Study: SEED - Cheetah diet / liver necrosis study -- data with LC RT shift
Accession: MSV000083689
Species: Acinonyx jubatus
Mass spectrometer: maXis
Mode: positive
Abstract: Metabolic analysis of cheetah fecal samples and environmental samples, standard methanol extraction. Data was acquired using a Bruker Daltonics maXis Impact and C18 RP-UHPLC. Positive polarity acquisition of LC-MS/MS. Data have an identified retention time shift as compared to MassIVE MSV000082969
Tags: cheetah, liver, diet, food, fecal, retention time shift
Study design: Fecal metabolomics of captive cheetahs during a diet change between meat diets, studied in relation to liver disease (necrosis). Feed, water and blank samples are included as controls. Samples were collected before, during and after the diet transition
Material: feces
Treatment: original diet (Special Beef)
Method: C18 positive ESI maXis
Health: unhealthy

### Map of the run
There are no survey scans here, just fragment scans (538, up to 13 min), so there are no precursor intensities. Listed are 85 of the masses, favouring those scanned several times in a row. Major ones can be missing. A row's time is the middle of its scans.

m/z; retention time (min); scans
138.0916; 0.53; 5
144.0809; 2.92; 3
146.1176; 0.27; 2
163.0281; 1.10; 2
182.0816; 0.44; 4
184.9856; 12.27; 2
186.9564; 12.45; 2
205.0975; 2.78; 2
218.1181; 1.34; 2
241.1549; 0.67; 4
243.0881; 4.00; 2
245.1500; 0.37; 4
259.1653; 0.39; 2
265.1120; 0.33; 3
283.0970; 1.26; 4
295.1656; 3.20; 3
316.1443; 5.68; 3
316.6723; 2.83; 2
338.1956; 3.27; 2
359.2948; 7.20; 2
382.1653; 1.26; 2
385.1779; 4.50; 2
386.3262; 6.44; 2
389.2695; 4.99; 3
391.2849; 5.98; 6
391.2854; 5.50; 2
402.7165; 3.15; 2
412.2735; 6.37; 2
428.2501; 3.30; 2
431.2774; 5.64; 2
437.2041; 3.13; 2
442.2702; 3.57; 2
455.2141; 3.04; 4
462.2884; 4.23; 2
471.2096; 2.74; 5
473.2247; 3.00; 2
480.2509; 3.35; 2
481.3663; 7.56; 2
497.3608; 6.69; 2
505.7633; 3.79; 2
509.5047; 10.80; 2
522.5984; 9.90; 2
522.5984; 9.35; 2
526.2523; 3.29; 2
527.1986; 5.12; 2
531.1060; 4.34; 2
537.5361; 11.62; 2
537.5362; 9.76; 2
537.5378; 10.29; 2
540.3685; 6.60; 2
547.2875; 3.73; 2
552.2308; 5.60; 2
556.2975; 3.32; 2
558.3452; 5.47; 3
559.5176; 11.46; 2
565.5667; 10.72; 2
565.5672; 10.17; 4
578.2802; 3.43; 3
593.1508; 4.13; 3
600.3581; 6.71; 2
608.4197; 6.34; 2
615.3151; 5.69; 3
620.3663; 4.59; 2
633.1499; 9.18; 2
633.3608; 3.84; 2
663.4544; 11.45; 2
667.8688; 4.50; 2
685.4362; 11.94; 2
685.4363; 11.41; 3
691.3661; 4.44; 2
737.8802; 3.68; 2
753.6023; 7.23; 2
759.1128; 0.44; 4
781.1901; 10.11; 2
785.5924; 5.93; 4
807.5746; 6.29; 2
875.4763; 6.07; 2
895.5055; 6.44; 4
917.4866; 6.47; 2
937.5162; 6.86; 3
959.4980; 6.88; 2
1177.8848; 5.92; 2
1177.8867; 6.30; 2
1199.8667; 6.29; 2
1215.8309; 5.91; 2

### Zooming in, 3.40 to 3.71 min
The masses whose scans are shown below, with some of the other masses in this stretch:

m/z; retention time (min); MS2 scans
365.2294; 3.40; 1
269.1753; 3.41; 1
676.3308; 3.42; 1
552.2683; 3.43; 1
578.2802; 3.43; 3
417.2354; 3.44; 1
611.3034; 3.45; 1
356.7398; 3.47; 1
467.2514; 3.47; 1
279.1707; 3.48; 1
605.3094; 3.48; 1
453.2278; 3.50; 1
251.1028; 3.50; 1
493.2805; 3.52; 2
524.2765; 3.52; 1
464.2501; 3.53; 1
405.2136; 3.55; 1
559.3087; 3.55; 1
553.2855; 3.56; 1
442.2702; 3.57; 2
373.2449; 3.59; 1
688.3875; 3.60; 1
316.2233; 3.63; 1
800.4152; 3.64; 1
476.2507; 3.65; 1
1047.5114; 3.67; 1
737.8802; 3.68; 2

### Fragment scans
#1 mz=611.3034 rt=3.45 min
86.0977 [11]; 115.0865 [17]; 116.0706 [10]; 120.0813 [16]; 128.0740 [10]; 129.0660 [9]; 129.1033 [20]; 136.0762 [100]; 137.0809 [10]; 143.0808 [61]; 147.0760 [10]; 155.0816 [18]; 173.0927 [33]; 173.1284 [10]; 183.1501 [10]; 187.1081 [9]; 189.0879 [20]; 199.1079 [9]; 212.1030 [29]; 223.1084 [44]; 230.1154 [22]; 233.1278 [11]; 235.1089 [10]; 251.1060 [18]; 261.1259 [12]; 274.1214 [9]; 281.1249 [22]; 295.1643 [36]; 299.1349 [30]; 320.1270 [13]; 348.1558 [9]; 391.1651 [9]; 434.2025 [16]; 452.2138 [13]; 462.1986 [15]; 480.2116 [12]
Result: Likely formula C27H42N6O10 ([M+H]+, ion C27H43N6O10+).
Assigned peaks: 115.0865: C5H11N2O+; 116.0706: C5H10NO2+; 120.0813: C8H10N+; 129.0660: C5H9N2O2+; 129.1033: C6H13N2O+; 136.0762: C8H10NO+; 143.0808: C6H11N2O2+; 147.0760: C5H11N2O3+; 155.0816: C7H11N2O2+; 173.0927: C7H13N2O3+; 173.1284: C8H17N2O2+; 183.1501: C10H19N2O+; 187.1081: C8H15N2O3+; 199.1079: C9H15N2O3+; 212.1030: C9H14N3O3+; 223.1084: C11H15N2O3+; 235.1089: C12H15N2O3+; 261.1259: C17H15N3+•; 281.1249: C12H17N4O4+; 348.1558: C17H22N3O5+; 452.2138: C20H30N5O7+; 462.1986: C21H28N5O7+

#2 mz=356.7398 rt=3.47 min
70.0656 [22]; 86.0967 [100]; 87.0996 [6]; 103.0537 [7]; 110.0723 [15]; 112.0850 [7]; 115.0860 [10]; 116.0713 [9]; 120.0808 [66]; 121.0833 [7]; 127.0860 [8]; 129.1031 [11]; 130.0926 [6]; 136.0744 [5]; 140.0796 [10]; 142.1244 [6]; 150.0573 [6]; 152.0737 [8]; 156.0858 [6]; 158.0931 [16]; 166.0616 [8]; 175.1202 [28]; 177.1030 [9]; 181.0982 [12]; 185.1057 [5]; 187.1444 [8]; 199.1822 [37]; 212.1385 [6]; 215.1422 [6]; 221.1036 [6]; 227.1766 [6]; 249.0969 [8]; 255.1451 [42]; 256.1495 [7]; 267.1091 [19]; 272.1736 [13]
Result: Low-mass fragments fit 129.1031 C6H13N2O+, 120.0808 C8H10N+, 116.0713 C5H10NO2+, 103.0537 C8H7+, 86.0967 C5H12N+, 70.0656 C4H8N+. Often a marker: 120.0808 (phenylalanine immonium), 86.0967 (leucine or isoleucine immonium), 70.0656 (proline immonium); isomers are possible. Formula: undetermined. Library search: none.

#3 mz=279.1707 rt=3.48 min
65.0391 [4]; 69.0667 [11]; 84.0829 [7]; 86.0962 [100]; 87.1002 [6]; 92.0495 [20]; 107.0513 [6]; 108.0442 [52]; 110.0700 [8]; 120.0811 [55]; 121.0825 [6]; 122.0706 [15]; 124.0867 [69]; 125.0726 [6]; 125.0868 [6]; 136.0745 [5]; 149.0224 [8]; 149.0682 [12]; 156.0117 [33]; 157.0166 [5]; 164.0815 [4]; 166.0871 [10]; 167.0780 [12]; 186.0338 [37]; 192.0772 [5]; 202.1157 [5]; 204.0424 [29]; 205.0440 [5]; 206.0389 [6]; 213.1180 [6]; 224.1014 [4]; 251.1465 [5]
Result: Tentatively H-Ile-Phe, CCC(C)C(N)C(=O)NC(Cc1ccccc1)C(=O)O or a related isomer (C15H22N2O3, [M+H]+). Class: Carboxylic acids and derivatives.
Ranked candidates for C15H22N2O3 [M+H]+: H-Ile-Phe, CCC(C)C(N)C(=O)NC(Cc1ccccc1)C(=O)O: 0.26; H-Leu-Phe-OH, CC(C)CC(N)C(=O)NC(Cc1ccccc1)C(=O)O: 0.07; other: 0.67
Assigned peaks: 65.0391: C5H5+; 86.0962: C5H12N+; 92.0495: C6H6N+; 108.0442: C6H6NO+; 120.0811: C8H10N+; 166.0871: C9H12NO2+

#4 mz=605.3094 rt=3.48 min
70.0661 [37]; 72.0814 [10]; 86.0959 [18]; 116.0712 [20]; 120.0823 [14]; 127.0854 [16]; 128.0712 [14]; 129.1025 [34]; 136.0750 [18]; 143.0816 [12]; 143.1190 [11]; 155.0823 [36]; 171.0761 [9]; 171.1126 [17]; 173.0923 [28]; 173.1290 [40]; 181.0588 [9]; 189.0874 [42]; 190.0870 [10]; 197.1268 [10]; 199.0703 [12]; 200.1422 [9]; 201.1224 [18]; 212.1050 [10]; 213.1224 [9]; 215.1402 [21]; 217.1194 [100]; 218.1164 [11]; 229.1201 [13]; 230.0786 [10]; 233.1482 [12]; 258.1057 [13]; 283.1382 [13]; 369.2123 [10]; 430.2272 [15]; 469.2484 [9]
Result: Low-mass fragments fit 173.1290 C8H17N2O2+, 173.0923 C7H13N2O3+, 171.0761 C7H11N2O3+, 143.0816 C6H11N2O2+, 129.1025 C6H13N2O+, 128.0712 C6H10NO2+, 116.0712 C5H10NO2+, 86.0959 C5H12N+, 72.0814 C4H10N+. Often a marker: 86.0959 (leucine or isoleucine immonium); isomers are possible. Formula: undetermined. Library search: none.

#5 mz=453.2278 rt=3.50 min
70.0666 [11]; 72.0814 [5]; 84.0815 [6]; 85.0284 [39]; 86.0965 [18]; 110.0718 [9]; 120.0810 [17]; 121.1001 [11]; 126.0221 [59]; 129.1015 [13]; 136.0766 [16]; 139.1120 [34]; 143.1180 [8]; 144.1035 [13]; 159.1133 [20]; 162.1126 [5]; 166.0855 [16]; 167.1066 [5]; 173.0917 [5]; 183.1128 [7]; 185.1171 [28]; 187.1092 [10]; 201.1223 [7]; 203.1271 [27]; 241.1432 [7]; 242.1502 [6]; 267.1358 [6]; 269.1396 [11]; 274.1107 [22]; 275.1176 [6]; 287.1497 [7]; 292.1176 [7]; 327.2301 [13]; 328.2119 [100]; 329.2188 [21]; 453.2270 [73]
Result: Likely formula C19H36N2O8S ([M+H]+, ion C19H37N2O8S+).
Ranked candidates for C19H36N2O8S [M+H]+: C[N+](C)(C)CC(CC(=O)[O-])OC(=O)CCCCCCCCC(=O)NCCS(=O)(=O)O (in silico): 0.21; other: 0.79
Assigned peaks: 72.0814: C4H10N+; 84.0815: C5H10N+; 85.0284: C4H5O2+; 86.0965: C5H12N+; 120.0810: C8H10N+; 126.0221: C2H8NO3S+; 129.1015: C6H13N2O+; 136.0766: C8H10NO+; 139.1120: C9H15O+; 143.1180: C7H15N2O+; 159.1133: C7H15N2O2+; 162.1126: C7H16NO3+; 166.0855: C9H12NO2+; 167.1066: C10H15O2+; 173.0917: C7H13N2O3+; 183.1128: C9H15N2O2+; 185.1171: C10H17O3+; 203.1271: C10H19O4+; 241.1432: C13H21O4+; 269.1396: C14H21O5+; 274.1107: C12H20NO4S+; 287.1497: C14H23O6+; 328.2119: C17H30NO5+; 453.2270: C19H37N2O8S+ precursor

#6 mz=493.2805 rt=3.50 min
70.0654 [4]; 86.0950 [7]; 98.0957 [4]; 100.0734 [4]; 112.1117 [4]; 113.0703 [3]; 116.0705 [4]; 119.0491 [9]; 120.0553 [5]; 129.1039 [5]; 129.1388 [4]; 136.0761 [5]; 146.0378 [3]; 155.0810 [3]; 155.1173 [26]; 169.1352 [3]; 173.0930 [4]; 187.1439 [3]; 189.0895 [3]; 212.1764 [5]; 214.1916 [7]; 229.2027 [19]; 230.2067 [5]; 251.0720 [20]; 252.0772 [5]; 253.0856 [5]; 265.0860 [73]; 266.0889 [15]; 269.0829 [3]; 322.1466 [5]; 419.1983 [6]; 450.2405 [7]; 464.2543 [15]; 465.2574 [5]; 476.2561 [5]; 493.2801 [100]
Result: Likely formula C28H36N4O4 ([M+H]+, ion C28H37N4O4+).
Ranked candidates for C28H36N4O4 [M+H]+: O=C1C2c3cc(ccc3OC2c2ccc(O)cc2)C2CC(O)=NCCCN1CCCCNCCCN2: 0.27; O=C1CC2NCCCNCCCCN(CCCN1)C(=O)C=Cc1ccc(O)c(c1)Oc1ccc2cc1: 0.15; O=C1CC2NCCCNCCCCN(CCCN1)C(=O)C1c3c(cccc32)OC1c1ccc(O)cc1: 0.14; other: 0.44
Assigned peaks: 70.0654: C4H8N+; 98.0957: C6H12N+; 112.1117: C7H14N+; 116.0705: C5H10NO2+; 119.0491: C8H7O+; 120.0553: C6H6N3+; 129.1388: C7H17N2+; 136.0761: C8H10NO+; 155.0810: C7H11N2O2+; 155.1173: C8H15N2O+; 173.0930: C7H13N2O3+; 212.1764: C11H22N3O+; 214.1916: C11H24N3O+; 229.2027: C11H25N4O+; 253.0856: C16H13O3+; 265.0860: C17H13O3+; 269.0829: C17H9N4+; 419.1983: C25H27N2O4+ loss of C3H10N2; 450.2405: C26H32N3O4+ loss of C2H5N; 464.2543: C27H34N3O4+ loss of CH3N; 476.2561: C28H34N3O4+ loss of NH3; 493.2801: C28H37N4O4+ precursor

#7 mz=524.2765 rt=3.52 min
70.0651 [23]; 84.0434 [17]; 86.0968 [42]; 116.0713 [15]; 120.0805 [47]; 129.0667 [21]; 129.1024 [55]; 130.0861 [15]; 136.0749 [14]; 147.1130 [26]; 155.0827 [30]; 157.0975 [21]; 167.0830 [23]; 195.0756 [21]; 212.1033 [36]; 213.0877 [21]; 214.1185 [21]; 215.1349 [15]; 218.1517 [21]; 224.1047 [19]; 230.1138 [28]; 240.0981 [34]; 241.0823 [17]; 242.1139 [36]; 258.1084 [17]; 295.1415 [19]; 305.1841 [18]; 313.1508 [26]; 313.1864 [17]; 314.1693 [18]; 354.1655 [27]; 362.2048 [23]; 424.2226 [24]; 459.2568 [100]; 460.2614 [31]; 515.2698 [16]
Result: Low-mass fragments fit 157.0975 C7H13N2O2+, 147.1130 C6H15N2O2+, 129.1024 C6H13N2O+, 120.0805 C8H10N+, 116.0713 C5H10NO2+, 86.0968 C5H12N+, 70.0651 C4H8N+. Often a marker: 120.0805 (phenylalanine immonium), 86.0968 (leucine or isoleucine immonium), 70.0651 (proline immonium); isomers are possible. Formula: undetermined. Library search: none.

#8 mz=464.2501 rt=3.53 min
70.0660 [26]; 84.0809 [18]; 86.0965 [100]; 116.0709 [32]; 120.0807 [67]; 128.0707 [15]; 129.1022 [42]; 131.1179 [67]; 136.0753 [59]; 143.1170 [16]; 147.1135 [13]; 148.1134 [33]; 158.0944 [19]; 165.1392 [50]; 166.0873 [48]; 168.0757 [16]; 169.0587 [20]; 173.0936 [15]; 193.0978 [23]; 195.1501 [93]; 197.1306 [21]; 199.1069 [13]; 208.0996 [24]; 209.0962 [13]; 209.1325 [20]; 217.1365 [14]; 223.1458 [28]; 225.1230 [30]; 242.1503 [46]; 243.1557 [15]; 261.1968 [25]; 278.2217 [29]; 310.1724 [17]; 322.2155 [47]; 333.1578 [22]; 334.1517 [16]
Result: Likely formula C22H33N5O6 ([M+H]+, ion C22H34N5O6+).
Ranked candidates for C22H33N5O6 [M+H]+: CC(C)CC(N)C(=O)NC(CCC(N)=O)C(=O)NCC(=O)NC(Cc1ccccc1)C(=O)O (in silico): 0.08; CCC(C)C(N)C(=O)NC(CCC(N)=O)C(=O)NCC(=O)NC(Cc1ccccc1)C(=O)O (in silico): 0.03; other: 0.89
Assigned peaks: 70.0660: C4H8N+; 84.0809: C5H10N+; 86.0965: C5H12N+; 116.0709: C5H10NO2+; 120.0807: C8H10N+; 128.0707: C6H10NO2+; 129.1022: C6H13N2O+; 131.1179: C6H15N2O+; 136.0753: C8H10NO+; 147.1135: C6H15N2O2+; 165.1392: C10H17N2+; 166.0873: C9H12NO2+; 193.0978: C10H13N2O2+; 195.1501: C11H19N2O+; 199.1069: C7H13N5O2+•; 208.0996: C14H12N2+•; 209.0962: C15H13O+; 209.1325: C16H17+; 225.1230: C11H17N2O3+; 242.1503: C11H20N3O3+; 261.1968: C16H25N2O+; 310.1724: C10H24N5O6+; 334.1517: C15H20N5O4+

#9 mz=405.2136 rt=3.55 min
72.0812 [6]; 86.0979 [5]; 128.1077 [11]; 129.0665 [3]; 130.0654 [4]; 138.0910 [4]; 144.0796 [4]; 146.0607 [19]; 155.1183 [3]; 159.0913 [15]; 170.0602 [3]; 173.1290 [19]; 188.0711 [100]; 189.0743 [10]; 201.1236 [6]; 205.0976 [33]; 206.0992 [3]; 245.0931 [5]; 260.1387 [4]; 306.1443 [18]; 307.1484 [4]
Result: Likely CC(C)C(N)C(=O)NC(C(=O)NC(Cc1c[nH]c2ccccc12)C(=O)O)C(C)O or a close isomer (C20H28N4O5, [M+H]+). Class: Polypeptides.
Assigned peaks: 72.0812: C4H10N+; 128.1077: C7H14NO+; 130.0654: C9H8N+; 146.0607: C9H8NO+; 159.0913: C10H11N2+; 173.1290: C8H17N2O2+; 188.0711: C11H10NO2+; 201.1236: C9H17N2O3+; 205.0976: C11H13N2O2+; 245.0931: C13H13N2O3+; 306.1443: C15H20N3O4+ loss of C5H9NO

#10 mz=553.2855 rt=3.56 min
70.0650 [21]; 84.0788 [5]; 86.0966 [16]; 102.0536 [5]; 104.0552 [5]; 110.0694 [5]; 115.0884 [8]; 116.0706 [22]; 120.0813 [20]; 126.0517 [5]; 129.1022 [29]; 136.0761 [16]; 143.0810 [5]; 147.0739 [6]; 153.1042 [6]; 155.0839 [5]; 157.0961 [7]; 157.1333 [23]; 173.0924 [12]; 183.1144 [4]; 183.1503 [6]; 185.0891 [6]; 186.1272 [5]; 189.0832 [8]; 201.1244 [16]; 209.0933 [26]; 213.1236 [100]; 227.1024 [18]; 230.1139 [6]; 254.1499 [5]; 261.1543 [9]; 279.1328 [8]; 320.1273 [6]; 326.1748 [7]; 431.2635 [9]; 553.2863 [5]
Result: Low-mass fragments fit 173.0924 C7H13N2O3+, 136.0761 C8H10NO+, 129.1022 C6H13N2O+, 120.0813 C8H10N+, 116.0706 C5H10NO2+, 86.0966 C5H12N+, 70.0650 C4H8N+. Often a marker: 136.0761 (tyrosine immonium), 120.0813 (phenylalanine immonium), 86.0966 (leucine or isoleucine immonium); isomers are possible. Formula: undetermined. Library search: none.

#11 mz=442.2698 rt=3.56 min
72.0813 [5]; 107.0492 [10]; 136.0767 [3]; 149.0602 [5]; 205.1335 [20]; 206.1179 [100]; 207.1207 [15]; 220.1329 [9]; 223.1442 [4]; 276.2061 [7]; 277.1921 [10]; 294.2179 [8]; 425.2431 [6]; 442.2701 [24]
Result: Likely formula C25H35N3O4 ([M+H]+, ion C25H36N3O4+). Class: Phenols.
Ranked candidates for C25H35N3O4 [M+H]+: NCCCCN(CCCNC(=O)CCc1ccc(O)cc1)C(=O)CCc1ccc(O)cc1 (in silico): 0.11; O=C(CCc1ccc(O)cc1)NCCCCNCCCNC(=O)CCc1ccc(O)cc1 (in silico): 0.05; other: 0.84
Assigned peaks: 72.0813: C4H10N+; 107.0492: C7H7O+; 149.0602: C9H9O2+; 205.1335: C12H17N2O+; 206.1179: C12H16NO2+; 220.1329: C13H18NO2+; 223.1442: C12H19N2O2+; 277.1921: C16H25N2O2+; 294.2179: C16H28N3O2+; 425.2431: C25H33N2O4+ loss of NH3; 442.2701: C25H36N3O4+ precursor

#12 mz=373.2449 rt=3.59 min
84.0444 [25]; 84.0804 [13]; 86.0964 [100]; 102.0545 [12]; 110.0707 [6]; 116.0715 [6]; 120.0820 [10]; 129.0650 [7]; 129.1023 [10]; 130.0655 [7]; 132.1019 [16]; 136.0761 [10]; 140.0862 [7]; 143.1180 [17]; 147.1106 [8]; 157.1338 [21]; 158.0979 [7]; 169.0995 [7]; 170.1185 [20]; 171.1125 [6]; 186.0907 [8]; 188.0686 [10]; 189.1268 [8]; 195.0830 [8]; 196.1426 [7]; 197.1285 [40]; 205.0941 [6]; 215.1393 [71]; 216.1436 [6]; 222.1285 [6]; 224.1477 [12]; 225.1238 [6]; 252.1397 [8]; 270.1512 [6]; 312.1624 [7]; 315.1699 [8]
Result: Ion formula probably C17H33N4O5+. This ion alone may not settle the call.
Assigned peaks: 84.0444: C4H6NO+; 84.0804: C5H10N+; 86.0964: C5H12N+; 102.0545: C4H8NO2+; 110.0707: C5H8N3+; 116.0715: C5H10NO2+; 129.1023: C6H13N2O+; 130.0655: C9H8N+; 132.1019: C6H14NO2+; 136.0761: C8H10NO+; 143.1180: C7H15N2O+; 157.1338: C8H17N2O+; 170.1185: C9H16NO2+; 171.1125: C8H15N2O2+; 186.0907: C12H12NO+; 189.1268: C13H17O+; 197.1285: C10H17N2O2+; 205.0941: C6H13N4O4+; 215.1393: C10H19N2O3+; 225.1238: C11H17N2O3+

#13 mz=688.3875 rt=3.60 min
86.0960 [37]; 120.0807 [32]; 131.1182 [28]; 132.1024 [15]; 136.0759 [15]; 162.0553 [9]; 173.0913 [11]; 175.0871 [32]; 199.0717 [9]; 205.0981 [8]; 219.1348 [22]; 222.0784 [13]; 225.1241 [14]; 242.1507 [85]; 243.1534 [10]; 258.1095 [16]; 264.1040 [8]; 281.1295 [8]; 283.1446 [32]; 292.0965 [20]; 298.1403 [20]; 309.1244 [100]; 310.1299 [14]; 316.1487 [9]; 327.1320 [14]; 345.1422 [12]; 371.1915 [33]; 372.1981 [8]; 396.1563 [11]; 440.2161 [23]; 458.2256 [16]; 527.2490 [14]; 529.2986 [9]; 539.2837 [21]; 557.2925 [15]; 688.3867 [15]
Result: Ion formula probably C30H54N7O11+.
Assigned peaks: 86.0960: C5H12N+; 120.0807: C8H10N+; 131.1182: C6H15N2O+; 132.1024: C6H14NO2+; 136.0759: C8H10NO+; 162.0553: C9H8NO2+; 175.0871: C10H11N2O+; 199.0717: C8H11N2O4+; 205.0981: C11H13N2O2+; 222.0784: C12H8N5+; 225.1241: C11H17N2O3+; 242.1507: C11H20N3O3+; 281.1295: C17H17N2O2+; 283.1446: C17H19N2O2+; 292.0965: C18H14NO3+; 309.1244: C18H17N2O3+; 458.2256: C19H32N5O8+; 529.2986: C23H41N6O8+; 557.2925: C24H41N6O9+; 688.3867: C30H54N7O11+ precursor

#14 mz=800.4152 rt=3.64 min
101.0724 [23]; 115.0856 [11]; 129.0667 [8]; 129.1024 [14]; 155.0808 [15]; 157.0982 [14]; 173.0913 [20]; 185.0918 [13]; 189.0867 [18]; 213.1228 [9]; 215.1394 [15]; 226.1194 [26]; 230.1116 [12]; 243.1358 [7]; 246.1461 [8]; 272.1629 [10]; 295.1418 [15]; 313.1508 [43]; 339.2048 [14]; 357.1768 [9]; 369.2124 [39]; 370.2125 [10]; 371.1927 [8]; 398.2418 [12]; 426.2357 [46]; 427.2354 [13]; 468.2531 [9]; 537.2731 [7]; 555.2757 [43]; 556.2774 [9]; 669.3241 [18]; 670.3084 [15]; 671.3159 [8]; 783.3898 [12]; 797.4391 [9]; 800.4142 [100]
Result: Ion formula probably C34H58N9O13+.
Assigned peaks: 129.0667: C5H9N2O2+; 129.1024: C6H13N2O+; 155.0808: C7H11N2O2+; 157.0982: C7H13N2O2+; 185.0918: C8H13N2O3+; 189.0867: C7H13N2O4+; 213.1228: C10H17N2O3+; 215.1394: C10H19N2O3+; 226.1194: C10H16N3O3+; 243.1358: C12H15N6+; 272.1629: C13H18N7+; 295.1418: C14H15N8+; 339.2048: C17H23N8+; 370.2125: C21H28N3O3+; 537.2731: C17H41N6O13+; 783.3898: C34H55N8O13+ loss of NH3; 800.4142: C34H58N9O13+ precursor

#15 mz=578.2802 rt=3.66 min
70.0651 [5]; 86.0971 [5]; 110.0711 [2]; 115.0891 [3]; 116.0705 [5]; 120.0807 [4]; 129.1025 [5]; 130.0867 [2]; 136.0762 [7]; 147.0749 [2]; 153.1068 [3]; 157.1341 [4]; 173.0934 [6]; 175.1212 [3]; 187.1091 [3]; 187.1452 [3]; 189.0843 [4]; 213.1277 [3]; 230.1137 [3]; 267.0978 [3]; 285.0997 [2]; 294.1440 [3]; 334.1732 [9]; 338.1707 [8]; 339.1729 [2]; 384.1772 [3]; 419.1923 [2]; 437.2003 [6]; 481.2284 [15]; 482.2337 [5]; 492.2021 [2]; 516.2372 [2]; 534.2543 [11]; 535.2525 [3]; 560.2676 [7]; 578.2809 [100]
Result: Ion formula probably C25H41N5NaO9+.
Assigned peaks: 70.0651: C4H8N+; 86.0971: C5H12N+; 110.0711: C5H8N3+; 116.0705: C5H10NO2+; 120.0807: C8H10N+; 129.1025: C6H13N2O+; 130.0867: C6H12NO2+; 136.0762: C8H10NO+; 157.1341: C8H17N2O+; 173.0934: C10H14NaO+; 175.1212: C9H16N2Na+; 187.1091: C11H16NaO+; 189.0843: C5H14N2NaO4+; 213.1277: C15H17O+; 230.1137: C9H16N3O4+; 267.0978: C12H15N2O5+; 338.1707: C16H24N3O5+; 437.2003: C18H30N4NaO7+; 535.2525: C24H38N3NaO9+•; 560.2676: C25H39N5NaO8+ loss of H2O; 578.2809: C25H41N5NaO9+ precursor

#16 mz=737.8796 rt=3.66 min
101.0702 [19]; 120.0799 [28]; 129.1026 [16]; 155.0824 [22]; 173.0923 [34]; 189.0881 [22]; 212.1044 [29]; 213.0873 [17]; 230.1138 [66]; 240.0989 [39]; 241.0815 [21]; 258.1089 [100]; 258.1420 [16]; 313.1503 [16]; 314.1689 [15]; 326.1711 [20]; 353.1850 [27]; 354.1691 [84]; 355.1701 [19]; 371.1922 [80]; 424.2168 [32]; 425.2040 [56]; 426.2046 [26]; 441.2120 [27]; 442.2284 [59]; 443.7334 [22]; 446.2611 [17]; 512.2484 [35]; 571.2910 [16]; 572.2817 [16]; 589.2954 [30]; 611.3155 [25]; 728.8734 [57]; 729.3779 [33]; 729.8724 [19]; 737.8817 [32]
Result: Low-mass fragments fit 173.0923 C7H13N2O3+, 129.1026 C6H13N2O+. Formula: undetermined. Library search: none.

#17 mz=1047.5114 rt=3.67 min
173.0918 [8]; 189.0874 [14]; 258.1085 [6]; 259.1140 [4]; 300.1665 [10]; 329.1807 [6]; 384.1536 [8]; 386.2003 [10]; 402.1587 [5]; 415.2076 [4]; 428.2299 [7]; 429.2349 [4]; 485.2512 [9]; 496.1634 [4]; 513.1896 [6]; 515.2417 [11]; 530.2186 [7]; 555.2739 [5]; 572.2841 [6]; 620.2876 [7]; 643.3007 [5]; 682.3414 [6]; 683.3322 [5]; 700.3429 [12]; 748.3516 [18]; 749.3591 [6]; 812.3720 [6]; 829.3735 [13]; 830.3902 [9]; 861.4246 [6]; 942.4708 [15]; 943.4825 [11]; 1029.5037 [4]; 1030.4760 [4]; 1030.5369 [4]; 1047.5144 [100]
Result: Tentatively Bremelanotide, CCCCC(NC(C)=O)C(=O)NC1CC(=O)NCCCCC(C(=O)O)NC(=O)C(Cc2c[nH]c3ccccc23)NC(=O)C(CCCNC(=N)N)NC(=O)C(Cc2ccccc2)NC(=O)C(Cc2cnc[nH]2)NC1=O or a related isomer (C50H68N14O10, [M+Na]+).
Assigned peaks: 173.0918: C7H13N2O3+; 189.0874: C7H13N2O4+; 1029.5037: C50H66N14NaO9+ loss of H2O; 1047.5144: C50H68N14NaO10+ precursor

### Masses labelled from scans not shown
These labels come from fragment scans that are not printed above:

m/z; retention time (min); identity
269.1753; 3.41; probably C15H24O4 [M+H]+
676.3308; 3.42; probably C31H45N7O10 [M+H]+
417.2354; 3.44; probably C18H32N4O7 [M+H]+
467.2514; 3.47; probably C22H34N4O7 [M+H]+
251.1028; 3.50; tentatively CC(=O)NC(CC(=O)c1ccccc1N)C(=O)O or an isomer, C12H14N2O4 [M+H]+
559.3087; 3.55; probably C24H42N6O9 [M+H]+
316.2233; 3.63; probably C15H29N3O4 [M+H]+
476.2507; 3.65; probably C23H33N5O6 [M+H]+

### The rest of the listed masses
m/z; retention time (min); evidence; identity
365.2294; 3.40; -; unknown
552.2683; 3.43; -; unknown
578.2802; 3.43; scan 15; tentatively C25H41N5NaO9+
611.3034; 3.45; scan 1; probably C27H42N6O10 [M+H]+
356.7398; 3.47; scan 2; unknown
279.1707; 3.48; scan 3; tentatively H-Ile-Phe or an isomer, C15H22N2O3 [M+H]+
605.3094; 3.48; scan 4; unknown
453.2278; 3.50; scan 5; probably C19H36N2O8S [M+H]+
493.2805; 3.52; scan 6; probably C28H36N4O4 [M+H]+
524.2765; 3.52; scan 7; unknown
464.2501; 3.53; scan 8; probably C22H33N5O6 [M+H]+
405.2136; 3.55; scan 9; likely CC(C)C(N)C(=O)NC(C(=O)NC(Cc1c[nH]c2ccccc12)C(=O)O)C(C)O or an isomer, C20H28N4O5 [M+H]+
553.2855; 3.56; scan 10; unknown
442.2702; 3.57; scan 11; probably C25H35N3O4 [M+H]+
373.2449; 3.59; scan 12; tentatively C17H33N4O5+
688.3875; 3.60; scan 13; tentatively C30H54N7O11+
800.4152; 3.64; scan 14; tentatively C34H58N9O13+
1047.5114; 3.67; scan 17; tentatively Bremelanotide or an isomer, C50H68N14O10 [M+Na]+
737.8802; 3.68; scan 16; unknown